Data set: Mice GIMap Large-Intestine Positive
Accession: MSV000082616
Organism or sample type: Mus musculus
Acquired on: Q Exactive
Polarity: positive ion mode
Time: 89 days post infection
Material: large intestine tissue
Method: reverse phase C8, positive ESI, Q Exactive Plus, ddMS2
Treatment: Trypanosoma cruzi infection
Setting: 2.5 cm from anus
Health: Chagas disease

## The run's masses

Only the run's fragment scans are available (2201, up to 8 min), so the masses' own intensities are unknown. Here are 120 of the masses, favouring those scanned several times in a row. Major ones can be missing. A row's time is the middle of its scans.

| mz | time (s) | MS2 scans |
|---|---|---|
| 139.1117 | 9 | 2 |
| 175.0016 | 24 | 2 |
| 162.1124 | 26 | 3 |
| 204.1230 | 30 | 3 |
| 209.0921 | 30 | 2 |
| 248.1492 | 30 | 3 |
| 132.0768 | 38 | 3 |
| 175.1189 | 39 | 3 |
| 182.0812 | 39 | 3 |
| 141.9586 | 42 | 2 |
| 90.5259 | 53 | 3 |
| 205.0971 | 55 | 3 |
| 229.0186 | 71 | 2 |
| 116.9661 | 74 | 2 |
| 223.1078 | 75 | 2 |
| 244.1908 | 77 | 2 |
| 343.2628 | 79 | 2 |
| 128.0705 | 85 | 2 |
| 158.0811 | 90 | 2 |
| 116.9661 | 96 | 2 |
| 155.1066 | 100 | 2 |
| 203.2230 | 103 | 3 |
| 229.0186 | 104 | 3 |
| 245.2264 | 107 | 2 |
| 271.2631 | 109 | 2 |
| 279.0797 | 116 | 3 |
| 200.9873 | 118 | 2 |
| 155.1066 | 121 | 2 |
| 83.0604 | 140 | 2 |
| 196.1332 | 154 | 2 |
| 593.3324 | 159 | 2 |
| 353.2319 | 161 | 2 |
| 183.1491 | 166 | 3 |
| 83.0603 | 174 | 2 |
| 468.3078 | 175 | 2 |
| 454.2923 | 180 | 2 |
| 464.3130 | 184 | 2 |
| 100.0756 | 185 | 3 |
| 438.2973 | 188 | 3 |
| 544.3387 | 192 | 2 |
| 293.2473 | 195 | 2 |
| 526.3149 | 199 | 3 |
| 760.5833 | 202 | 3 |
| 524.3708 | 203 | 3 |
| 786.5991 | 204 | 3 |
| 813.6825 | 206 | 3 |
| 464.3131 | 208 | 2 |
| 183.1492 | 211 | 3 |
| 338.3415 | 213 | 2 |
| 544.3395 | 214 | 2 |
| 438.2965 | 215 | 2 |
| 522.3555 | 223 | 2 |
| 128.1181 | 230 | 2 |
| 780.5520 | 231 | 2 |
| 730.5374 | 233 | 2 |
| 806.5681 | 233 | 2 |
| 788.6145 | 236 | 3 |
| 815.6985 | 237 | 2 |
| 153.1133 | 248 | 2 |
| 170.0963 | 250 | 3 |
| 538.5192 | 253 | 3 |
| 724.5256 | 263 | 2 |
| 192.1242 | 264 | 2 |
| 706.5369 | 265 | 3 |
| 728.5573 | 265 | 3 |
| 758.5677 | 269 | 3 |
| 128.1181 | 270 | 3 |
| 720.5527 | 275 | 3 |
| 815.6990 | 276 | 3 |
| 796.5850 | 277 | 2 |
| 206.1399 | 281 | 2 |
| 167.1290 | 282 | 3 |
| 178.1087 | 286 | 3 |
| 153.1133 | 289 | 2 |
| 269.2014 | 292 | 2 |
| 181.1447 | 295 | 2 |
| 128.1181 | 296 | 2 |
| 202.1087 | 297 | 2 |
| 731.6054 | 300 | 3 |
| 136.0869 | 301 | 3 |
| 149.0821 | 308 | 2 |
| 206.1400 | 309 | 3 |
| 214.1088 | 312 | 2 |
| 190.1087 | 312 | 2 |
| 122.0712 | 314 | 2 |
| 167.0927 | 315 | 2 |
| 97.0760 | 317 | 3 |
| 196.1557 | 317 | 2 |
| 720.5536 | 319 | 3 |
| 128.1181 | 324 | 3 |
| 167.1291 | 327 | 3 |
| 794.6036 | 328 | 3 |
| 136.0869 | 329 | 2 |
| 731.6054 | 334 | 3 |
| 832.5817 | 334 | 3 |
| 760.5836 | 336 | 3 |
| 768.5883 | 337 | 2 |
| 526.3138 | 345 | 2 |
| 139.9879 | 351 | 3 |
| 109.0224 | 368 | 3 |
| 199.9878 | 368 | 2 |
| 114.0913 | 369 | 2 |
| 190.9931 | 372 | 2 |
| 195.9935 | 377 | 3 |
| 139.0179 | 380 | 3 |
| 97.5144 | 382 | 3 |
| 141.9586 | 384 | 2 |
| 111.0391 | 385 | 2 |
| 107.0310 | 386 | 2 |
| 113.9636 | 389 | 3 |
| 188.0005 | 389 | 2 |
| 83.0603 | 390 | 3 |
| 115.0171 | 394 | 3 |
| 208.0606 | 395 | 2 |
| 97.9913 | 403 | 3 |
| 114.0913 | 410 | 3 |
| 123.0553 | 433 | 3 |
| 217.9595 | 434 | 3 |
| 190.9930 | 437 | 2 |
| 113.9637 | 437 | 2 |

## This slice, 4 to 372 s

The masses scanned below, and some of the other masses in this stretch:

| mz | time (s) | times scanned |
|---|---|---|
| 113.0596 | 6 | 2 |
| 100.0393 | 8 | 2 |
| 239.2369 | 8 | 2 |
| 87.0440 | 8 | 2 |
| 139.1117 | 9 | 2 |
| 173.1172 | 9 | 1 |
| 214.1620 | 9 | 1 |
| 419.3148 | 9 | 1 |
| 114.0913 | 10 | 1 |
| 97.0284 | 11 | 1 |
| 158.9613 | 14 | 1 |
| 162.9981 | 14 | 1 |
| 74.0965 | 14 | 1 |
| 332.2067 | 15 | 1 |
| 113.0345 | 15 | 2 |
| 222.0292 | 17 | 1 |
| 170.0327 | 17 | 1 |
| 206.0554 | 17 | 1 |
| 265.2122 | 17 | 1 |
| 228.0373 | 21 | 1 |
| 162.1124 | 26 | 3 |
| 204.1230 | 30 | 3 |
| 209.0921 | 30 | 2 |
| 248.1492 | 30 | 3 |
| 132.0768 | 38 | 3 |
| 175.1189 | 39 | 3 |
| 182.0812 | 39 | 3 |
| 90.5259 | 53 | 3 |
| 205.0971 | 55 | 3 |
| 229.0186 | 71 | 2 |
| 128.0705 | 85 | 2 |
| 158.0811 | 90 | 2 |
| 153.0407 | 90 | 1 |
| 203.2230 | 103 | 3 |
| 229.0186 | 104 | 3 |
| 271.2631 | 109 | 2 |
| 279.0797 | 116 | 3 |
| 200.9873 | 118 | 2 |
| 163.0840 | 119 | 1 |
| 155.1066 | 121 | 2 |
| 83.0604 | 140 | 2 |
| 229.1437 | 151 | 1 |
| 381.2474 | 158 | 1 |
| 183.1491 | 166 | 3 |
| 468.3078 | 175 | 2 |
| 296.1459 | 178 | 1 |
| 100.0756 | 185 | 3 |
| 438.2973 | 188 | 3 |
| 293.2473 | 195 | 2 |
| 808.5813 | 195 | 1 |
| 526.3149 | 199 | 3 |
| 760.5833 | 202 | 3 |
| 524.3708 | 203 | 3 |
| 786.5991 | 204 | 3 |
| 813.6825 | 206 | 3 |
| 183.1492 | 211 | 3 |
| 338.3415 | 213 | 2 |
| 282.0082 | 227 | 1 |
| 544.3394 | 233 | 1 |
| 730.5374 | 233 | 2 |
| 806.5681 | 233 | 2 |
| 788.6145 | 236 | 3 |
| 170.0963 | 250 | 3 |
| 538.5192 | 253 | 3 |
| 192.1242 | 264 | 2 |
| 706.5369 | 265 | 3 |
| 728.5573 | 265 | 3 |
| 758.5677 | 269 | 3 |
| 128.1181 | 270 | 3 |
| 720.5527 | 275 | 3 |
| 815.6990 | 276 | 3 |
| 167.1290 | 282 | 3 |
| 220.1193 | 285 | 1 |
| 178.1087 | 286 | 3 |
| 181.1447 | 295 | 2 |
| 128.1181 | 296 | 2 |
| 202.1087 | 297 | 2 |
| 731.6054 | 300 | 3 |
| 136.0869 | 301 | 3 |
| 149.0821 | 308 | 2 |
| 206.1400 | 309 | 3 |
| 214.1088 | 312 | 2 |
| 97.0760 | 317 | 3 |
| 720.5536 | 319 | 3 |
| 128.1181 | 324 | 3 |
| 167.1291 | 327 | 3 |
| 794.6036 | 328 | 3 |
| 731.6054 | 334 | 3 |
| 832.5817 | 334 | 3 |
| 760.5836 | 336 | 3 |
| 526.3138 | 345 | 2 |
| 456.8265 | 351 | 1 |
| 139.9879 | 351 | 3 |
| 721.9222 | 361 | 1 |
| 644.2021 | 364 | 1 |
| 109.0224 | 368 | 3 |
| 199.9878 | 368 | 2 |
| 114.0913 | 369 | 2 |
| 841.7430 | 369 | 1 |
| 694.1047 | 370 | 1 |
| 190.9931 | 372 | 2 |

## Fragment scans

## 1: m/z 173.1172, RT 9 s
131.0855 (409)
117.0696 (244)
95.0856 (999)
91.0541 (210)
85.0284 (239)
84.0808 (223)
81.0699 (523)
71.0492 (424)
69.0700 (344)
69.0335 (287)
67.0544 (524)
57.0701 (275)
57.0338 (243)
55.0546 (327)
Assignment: Fragments with one fitting formula: 95.0856 C7H11+, 81.0699 C6H9+, 71.0492 C4H7O+, 69.0700 C5H9+, 67.0544 C5H7+. No confident formula. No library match.

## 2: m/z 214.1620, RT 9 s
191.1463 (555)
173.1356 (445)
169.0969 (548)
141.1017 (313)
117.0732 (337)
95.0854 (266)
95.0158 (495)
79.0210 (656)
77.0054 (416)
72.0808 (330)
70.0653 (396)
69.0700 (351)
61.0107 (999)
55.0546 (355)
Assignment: Tentative composition C12H24NS+. The call may need more than this one scan. Estimated probability 0.67.

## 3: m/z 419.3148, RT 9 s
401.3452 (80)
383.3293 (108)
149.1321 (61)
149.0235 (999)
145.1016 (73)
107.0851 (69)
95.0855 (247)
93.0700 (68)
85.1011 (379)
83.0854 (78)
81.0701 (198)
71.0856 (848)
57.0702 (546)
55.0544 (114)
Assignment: Peaks explained: 149.0235 C8H5O3+, 95.0855 C7H11+, 85.1011 C6H13+, 81.0701 C6H9+, 71.0856 C5H11+, 57.0702 C4H9+. Tentatively Diisononyl phthalate, CC(C)CCCCCCOC(=O)c1ccccc1C(=O)OCCCCCCC(C)C or a related isomer (C26H42O4, [M+H]+). Estimated probability 0.57. Class: Benzene and substituted derivatives.

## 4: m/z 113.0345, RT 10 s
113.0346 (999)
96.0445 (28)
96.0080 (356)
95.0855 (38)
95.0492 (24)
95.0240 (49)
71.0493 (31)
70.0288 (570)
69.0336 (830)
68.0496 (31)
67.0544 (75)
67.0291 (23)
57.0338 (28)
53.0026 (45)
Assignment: Losses from the precursor: NH3 to 96.0080, HNCO to 70.0288. Assigned ions: 96.0080 C4H2NO2+, 95.0240 C4H3N2O+, 70.0288 C3H4NO+, 53.0026 C3HO+. Ion formula C4H5N2O2+; adduct and structure open. Estimated probability 1.00. Class: Diazines.

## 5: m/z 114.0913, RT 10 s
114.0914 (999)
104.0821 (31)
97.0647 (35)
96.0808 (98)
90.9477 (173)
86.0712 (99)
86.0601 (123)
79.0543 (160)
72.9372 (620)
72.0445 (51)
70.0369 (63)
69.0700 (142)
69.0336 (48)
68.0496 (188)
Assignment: Losses from the precursor: C2H4 to 86.0601, H2O + NH3 to 79.0543, CH3NO to 69.0700, C2H6O to 68.0496. Fragments: 79.0543 C6H7+, 69.0700 C5H9+, 68.0496 C4H6N+. [M+H]+ of C6H11NO; best candidate, uncertain: Caprolactam, OC1=NCCCCC1.

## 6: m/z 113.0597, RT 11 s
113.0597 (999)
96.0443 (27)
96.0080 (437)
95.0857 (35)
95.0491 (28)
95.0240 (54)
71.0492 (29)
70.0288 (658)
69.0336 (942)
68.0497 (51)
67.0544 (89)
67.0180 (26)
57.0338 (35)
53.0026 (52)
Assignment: Fragments: 69.0336 C4H5O+, 67.0544 C5H7+, 53.0026 C3HO+. Ion formula C6H9O2+; adduct and structure open.

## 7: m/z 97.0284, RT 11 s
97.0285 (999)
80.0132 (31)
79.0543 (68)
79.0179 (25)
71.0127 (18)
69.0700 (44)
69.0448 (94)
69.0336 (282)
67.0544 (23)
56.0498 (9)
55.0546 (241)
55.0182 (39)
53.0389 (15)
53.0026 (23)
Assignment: Losses from the precursor: CO to 69.0336, C2H2O to 55.0182. Peaks explained: 79.0179 C5H3O+, 69.0336 C4H5O+, 55.0182 C3H3O+, 53.0026 C3HO+. Likely formula C5H4O2 ([M+H]+, ion C5H5O2+).

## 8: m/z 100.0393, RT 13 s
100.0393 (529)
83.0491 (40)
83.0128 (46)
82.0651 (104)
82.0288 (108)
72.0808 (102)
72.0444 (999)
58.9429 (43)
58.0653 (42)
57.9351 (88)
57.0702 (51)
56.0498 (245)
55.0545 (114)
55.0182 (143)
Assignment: Losses from the precursor: H2O to 82.0288, CO to 72.0444, CO2 to 56.0498, CH3NO to 55.0182. Fragments: 82.0288 C4H4NO+, 72.0444 C3H6NO+, 56.0498 C3H6N+, 55.0182 C3H3O+. [M+H]+ of C4H5NO2; best candidate, uncertain: Succinimide, O=C1CCC(=O)N1. Estimated probability 0.56.
Structure candidates for C4H5NO2 [M+H]+, most likely first:
- Succinimide, O=C1CCC(=O)N1 (0.56)
- 5-iminooxolan-2-one, N=C1CCC(=O)O1 (0.12)
- none of these (0.32)

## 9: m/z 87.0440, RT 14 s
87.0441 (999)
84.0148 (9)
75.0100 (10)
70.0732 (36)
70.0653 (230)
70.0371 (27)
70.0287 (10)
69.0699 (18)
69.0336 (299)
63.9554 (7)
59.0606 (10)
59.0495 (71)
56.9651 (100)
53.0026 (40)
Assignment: Losses from the precursor: H2O to 69.0336, CO to 59.0495. Fragments with one fitting formula: 69.0336 C4H5O+, 59.0495 C3H7O+. No confident formula. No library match.

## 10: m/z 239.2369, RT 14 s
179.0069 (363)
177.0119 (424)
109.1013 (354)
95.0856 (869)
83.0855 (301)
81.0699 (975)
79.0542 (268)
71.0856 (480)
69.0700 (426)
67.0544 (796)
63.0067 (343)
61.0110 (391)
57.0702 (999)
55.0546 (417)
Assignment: Fragments with one fitting formula: 95.0856 C7H11+, 81.0699 C6H9+, 71.0856 C5H11+, 67.0544 C5H7+, 57.0702 C4H9+. No confident formula. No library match.

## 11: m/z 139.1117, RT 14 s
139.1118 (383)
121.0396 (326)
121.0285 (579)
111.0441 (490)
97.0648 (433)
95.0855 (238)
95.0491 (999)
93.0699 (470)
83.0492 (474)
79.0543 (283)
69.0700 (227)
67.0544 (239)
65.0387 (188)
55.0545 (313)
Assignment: Losses from the precursor: C3H6 to 97.0648, C2H6O to 93.0699, C4H8 to 83.0492. Fragments with one fitting formula: 97.0648 C6H9O+, 95.0491 C6H7O+, 93.0699 C7H9+, 83.0492 C5H7O+, 55.0545 C4H7+. No confident formula. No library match.

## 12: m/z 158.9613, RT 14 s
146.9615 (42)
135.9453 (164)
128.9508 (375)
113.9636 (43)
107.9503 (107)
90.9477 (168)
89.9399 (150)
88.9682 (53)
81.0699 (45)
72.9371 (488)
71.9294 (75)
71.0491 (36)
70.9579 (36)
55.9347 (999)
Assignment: Reads as salt cluster ion. Estimated probability 0.97.

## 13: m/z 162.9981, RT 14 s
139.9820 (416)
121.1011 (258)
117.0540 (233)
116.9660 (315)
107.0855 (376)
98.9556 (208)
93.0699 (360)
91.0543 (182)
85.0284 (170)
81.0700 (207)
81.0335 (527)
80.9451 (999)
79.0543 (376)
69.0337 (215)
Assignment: Reads as inorganic or metal-containing ion. This scan alone may not settle the call. Estimated probability 0.78.

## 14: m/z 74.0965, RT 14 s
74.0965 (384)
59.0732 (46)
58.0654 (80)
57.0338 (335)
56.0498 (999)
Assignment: Tentative composition C4H12N+. Much of the strong signal is not assigned to this ion.

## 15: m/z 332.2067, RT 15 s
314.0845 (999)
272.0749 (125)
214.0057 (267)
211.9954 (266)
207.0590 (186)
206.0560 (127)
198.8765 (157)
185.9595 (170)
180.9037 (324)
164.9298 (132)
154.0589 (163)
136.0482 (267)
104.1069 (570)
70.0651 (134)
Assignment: Tentative composition C16H30NO6+. The call may need more than this one scan. Much of the strong signal is not assigned to this ion.

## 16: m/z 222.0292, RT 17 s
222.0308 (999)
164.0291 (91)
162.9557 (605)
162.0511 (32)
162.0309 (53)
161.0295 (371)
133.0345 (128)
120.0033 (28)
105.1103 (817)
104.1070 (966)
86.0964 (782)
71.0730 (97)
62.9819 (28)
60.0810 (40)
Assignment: Losses from the precursor: C3H9N to 162.9557. No confident formula. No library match.

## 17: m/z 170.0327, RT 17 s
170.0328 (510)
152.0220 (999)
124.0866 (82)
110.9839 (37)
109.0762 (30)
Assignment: Losses from the precursor: H2O to 152.0220. [M+K]+ of C4H9N3O2, probably Creatine, CN(CC(=O)O)C(=N)N. Estimated probability 0.77. Class: Carboxylic acids and derivatives. This ion alone may not settle the call.

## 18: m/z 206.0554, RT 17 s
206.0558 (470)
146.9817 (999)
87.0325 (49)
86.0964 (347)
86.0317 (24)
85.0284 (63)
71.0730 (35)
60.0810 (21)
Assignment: Losses from the precursor: C3H9N to 146.9817. [M+Na]+ of C5H14NO4P, probably Phosphocholine, C[N+](C)(C)CCOP(=O)([O-])O. Estimated probability 0.90. Class: Organic phosphoric acids and derivatives.
Structure candidates for C5H14NO4P [M+Na]+, most likely first:
- Phosphocholine, C[N+](C)(C)CCOP(=O)([O-])O (0.90)
- none of these (0.10)

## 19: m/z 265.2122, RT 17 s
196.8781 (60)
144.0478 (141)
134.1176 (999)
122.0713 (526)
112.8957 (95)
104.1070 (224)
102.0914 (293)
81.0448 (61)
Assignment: Fragments with one fitting formula: 134.1176 C6H16NO2+, 122.0713 C6H8N3+, 104.1070 C5H14NO+, 102.0914 C5H12NO+. No confident formula. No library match.

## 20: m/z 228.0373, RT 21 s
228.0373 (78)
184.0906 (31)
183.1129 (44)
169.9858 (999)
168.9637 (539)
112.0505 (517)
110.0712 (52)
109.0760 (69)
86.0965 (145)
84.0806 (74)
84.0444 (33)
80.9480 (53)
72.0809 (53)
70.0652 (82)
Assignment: Comes out with scan 18, and together they fit one molecule, C5H14NO4P, as [M+Na]+ there and [M+2Na-H]+ here. Without that clue: Losses from the precursor: C3H9N to 168.9637. No confident formula. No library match.

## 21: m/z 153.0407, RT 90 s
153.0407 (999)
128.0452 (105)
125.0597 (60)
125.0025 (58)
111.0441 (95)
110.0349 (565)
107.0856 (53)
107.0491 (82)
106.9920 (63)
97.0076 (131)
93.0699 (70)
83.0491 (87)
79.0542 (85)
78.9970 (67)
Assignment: Losses from the precursor: HNCO to 110.0349. Likely formula C5H4N4O2 ([M+H]+, ion C5H5N4O2+).

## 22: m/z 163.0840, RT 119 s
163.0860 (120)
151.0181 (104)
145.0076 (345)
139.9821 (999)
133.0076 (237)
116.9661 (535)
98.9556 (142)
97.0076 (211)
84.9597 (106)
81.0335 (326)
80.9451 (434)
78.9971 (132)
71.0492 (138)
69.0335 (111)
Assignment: Fragments with one fitting formula: 81.0335 C5H5O+, 71.0492 C4H7O+, 69.0335 C4H5O+. No confident formula. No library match.

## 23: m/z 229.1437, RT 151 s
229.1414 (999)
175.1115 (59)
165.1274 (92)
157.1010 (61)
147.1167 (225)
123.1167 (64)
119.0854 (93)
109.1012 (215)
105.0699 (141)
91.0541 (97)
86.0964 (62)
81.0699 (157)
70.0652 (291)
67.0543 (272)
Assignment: Losses from the precursor: 3 H2O to 175.1115, CH2O2 + H2O to 165.1274. Fragments with one fitting formula: 165.1274 C11H17O+, 109.1012 C8H13+, 81.0699 C6H9+, 70.0652 C4H8N+, 67.0543 C5H7+. No confident formula. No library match.

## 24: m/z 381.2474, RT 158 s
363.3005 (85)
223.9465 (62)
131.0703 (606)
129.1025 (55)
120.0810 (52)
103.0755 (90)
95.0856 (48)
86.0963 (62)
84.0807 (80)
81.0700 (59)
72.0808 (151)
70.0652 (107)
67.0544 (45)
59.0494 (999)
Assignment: Fragments with one fitting formula: 131.0703 C6H11O3+, 103.0755 C5H11O2+, 72.0808 C4H10N+, 70.0652 C4H8N+, 59.0494 C3H7O+. No confident formula. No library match.

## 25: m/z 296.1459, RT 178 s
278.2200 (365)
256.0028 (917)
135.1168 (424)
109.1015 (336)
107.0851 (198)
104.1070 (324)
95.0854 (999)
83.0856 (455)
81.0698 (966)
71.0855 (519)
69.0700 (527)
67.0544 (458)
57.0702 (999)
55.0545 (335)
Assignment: Fragments with one fitting formula: 95.0854 C7H11+, 81.0698 C6H9+, 71.0855 C5H11+, 69.0700 C5H9+, 57.0702 C4H9+. No confident formula. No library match.

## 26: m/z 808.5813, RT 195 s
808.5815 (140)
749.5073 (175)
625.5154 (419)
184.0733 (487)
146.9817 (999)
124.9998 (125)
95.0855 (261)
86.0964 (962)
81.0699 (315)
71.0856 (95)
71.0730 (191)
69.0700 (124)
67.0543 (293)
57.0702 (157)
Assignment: Losses from the precursor: C3H9N to 749.5073. Assigned ions: 146.9817 C2H5NaO4P+, 86.0964 C5H12N+, 81.0699 C6H9+. Likely formula C44H84NO8P ([M+Na]+, ion C44H84NNaO8P+). Estimated probability 0.75. Class: Glycerophospholipids.

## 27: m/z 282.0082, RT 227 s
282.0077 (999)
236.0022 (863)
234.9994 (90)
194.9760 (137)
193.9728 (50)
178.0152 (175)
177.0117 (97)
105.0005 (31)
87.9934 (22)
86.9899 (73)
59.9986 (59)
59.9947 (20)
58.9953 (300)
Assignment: Likely iron adduct ion: FeC13H10N2O2+. Estimated probability 0.52.

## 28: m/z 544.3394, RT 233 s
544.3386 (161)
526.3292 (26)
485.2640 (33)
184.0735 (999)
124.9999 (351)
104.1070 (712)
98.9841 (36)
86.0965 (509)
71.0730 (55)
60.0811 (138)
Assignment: Tentative composition C26H52NNaO7P+. Estimated probability 0.89. Class: Glycerophospholipids. This ion alone may not settle the call.

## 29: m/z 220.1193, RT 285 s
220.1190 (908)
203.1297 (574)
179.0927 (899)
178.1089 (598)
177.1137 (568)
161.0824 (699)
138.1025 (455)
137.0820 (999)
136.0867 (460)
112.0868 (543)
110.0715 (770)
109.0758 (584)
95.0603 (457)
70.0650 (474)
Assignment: Losses from the precursor: C2H2O to 178.1089, HNCO to 177.1137. Peaks explained: 179.0927 C8H11N4O+, 178.1089 C8H12N5+, 161.0824 C8H9N4+, 137.0820 C6H9N4+, 110.0715 C5H8N3+, 109.0758 C6H9N2+. Tentative composition C10H14N5O+. Estimated probability 0.69.

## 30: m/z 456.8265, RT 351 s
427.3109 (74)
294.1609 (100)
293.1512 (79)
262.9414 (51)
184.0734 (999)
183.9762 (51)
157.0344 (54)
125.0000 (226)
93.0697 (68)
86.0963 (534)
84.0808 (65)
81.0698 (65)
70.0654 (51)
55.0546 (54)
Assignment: Fragments with one fitting formula: 93.0697 C7H9+, 86.0963 C5H12N+, 84.0808 C5H10N+, 81.0698 C6H9+, 55.0546 C4H7+. No confident formula. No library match.

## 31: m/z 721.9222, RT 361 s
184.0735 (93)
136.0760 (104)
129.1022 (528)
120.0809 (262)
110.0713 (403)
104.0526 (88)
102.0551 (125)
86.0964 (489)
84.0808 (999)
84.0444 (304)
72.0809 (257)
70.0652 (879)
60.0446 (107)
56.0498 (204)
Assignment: Fragments with one fitting formula: 129.1022 C6H13N2O+, 110.0713 C5H8N3+, 86.0964 C5H12N+, 84.0808 C5H10N+, 70.0652 C4H8N+. No confident formula. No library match.

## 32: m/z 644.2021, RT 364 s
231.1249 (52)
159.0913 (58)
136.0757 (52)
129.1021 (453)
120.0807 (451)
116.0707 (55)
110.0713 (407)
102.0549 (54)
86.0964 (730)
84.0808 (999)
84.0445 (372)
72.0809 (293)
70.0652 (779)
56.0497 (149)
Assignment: Fragments with one fitting formula: 129.1021 C6H13N2O+, 120.0807 C8H10N+, 86.0964 C5H12N+, 84.0808 C5H10N+, 70.0652 C4H8N+. Tentative formulas, best first: C37H30N3O8+, score 0.10. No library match.

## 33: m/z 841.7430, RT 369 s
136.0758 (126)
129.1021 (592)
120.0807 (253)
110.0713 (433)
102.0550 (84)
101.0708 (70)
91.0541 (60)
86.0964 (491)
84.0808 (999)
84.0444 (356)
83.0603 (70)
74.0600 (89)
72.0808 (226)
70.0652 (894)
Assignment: Fragments with one fitting formula: 129.1021 C6H13N2O+, 110.0713 C5H8N3+, 86.0964 C5H12N+, 84.0808 C5H10N+, 70.0652 C4H8N+. No confident formula. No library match.

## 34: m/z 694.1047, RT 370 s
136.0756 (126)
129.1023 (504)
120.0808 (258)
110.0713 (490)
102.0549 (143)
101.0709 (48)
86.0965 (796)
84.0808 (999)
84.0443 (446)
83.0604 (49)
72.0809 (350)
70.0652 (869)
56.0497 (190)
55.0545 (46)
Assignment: Fragments with one fitting formula: 129.1023 C6H13N2O+, 110.0713 C5H8N3+, 86.0965 C5H12N+, 84.0808 C5H10N+, 70.0652 C4H8N+. Tentative formulas, best first: C20H28N3O24+, score 0.16. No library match.

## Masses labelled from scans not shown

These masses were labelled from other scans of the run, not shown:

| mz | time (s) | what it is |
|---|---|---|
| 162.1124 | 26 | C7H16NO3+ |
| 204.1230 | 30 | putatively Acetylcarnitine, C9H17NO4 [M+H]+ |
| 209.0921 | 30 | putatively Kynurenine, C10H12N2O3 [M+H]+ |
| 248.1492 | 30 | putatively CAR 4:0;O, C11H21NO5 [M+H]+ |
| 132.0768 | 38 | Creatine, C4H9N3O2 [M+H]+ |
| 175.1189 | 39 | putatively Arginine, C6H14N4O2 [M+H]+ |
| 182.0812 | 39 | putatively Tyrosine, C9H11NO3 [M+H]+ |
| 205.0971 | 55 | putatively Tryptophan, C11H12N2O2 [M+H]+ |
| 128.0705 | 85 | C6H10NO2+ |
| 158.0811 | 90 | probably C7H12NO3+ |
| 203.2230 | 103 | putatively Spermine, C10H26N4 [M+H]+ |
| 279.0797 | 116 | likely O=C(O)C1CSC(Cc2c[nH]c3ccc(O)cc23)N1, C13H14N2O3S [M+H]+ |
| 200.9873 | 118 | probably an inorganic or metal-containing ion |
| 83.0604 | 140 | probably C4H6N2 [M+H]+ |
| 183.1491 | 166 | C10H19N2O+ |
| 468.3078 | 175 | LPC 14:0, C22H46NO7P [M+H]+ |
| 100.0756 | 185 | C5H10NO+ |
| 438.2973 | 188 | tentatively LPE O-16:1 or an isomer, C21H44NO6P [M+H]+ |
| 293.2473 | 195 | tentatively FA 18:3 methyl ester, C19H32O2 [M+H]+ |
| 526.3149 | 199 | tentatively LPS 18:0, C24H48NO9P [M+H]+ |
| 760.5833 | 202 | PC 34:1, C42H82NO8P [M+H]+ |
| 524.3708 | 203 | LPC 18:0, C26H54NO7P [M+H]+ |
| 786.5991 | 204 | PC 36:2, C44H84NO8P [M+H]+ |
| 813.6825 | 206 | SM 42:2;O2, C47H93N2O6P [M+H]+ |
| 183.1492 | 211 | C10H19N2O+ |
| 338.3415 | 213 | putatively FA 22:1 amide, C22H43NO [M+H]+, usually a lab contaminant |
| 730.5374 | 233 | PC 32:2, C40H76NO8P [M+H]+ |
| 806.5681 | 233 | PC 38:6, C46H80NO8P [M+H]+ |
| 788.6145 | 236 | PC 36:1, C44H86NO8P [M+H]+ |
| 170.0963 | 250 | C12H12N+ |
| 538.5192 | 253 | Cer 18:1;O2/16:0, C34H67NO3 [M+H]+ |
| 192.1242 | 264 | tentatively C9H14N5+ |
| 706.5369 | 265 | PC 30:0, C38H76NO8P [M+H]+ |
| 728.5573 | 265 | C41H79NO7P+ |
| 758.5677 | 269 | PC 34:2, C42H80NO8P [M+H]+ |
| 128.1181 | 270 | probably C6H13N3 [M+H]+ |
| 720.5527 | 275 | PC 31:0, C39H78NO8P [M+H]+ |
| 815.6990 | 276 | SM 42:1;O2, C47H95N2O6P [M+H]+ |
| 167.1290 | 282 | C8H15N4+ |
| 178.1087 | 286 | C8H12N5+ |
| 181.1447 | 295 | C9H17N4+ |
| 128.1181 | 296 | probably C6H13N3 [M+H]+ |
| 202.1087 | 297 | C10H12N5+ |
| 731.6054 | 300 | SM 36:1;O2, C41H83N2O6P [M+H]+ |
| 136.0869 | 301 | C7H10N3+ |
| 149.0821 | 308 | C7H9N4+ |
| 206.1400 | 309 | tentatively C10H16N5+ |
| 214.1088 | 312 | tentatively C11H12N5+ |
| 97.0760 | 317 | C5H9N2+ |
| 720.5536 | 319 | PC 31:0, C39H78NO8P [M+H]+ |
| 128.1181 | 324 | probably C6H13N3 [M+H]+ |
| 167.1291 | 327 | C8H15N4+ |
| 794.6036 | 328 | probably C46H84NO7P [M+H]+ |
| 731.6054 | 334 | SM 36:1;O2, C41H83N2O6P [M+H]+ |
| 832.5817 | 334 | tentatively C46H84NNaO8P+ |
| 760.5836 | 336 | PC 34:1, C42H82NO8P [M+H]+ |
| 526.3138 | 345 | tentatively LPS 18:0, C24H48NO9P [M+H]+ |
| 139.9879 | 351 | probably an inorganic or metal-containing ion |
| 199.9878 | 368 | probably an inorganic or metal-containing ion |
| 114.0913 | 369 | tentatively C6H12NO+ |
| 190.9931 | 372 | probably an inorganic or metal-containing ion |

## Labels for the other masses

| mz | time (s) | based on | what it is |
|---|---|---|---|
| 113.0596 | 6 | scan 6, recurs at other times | probably C6H9O2+ (perhaps background, or a peak's tail) |
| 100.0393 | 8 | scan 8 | tentatively Succinimide, C4H5NO2 [M+H]+ |
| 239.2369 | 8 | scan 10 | no label |
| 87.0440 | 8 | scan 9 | no label |
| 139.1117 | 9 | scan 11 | no label |
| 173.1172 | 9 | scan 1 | no label |
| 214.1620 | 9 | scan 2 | tentatively C12H24NS+ |
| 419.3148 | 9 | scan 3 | tentatively Diisononyl phthalate or an isomer, C26H42O4 [M+H]+, usually a lab contaminant |
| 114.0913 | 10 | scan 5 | tentatively Caprolactam, C6H11NO [M+H]+, usually a lab contaminant |
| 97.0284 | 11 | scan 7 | probably C5H4O2 [M+H]+ |
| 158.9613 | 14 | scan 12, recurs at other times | probably a salt cluster ion (perhaps background, or a peak's tail) |
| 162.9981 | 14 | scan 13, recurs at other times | probably an inorganic or metal-containing ion (perhaps background, or a peak's tail) |
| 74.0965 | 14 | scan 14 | tentatively C4H12N+ (the spectrum may be mixed) |
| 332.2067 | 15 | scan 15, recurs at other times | tentatively C16H30NO6+ (the spectrum may be mixed) (perhaps background, or a peak's tail) |
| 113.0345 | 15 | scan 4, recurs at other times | C4H5N2O2+ (perhaps background, or a peak's tail) |
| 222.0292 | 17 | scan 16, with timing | probably [M+K]+ of the molecule that gives 206.0554 (likely Phosphocholine) |
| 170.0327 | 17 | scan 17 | likely Creatine, C4H9N3O2 [M+K]+ |
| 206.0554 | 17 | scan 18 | likely Phosphocholine, C5H14NO4P [M+Na]+ |
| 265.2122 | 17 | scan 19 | no label |
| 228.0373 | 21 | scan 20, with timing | probably [M+2Na-H]+ of the molecule that gives 206.0554 (likely Phosphocholine) |
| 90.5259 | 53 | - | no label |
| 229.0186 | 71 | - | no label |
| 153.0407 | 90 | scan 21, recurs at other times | probably C5H4N4O2 [M+H]+ (perhaps background, or a peak's tail) |
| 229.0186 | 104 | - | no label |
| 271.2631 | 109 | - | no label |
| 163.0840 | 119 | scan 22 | no label |
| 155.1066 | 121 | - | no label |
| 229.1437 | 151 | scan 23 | no label |
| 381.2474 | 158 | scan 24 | no label |
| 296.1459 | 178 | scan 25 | no label |
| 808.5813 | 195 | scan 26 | probably C44H84NO8P [M+Na]+ |
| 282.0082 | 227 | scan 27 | probably an iron adduct ion |
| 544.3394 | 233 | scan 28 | tentatively C26H52NNaO7P+ |
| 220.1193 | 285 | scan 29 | tentatively C10H14N5O+ |
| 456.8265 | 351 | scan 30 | no label |
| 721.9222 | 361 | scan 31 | no label |
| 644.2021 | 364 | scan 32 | no label |
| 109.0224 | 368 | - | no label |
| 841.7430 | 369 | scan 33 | no label |
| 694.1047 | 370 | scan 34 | no label |

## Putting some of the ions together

- At 17 s, 3 masses probably come from one molecule, likely Phosphocholine (C5H14NO4P): 206.0554 [M+Na]+, 222.0292 [M+K]+ and 228.0373 [M+2Na-H]+.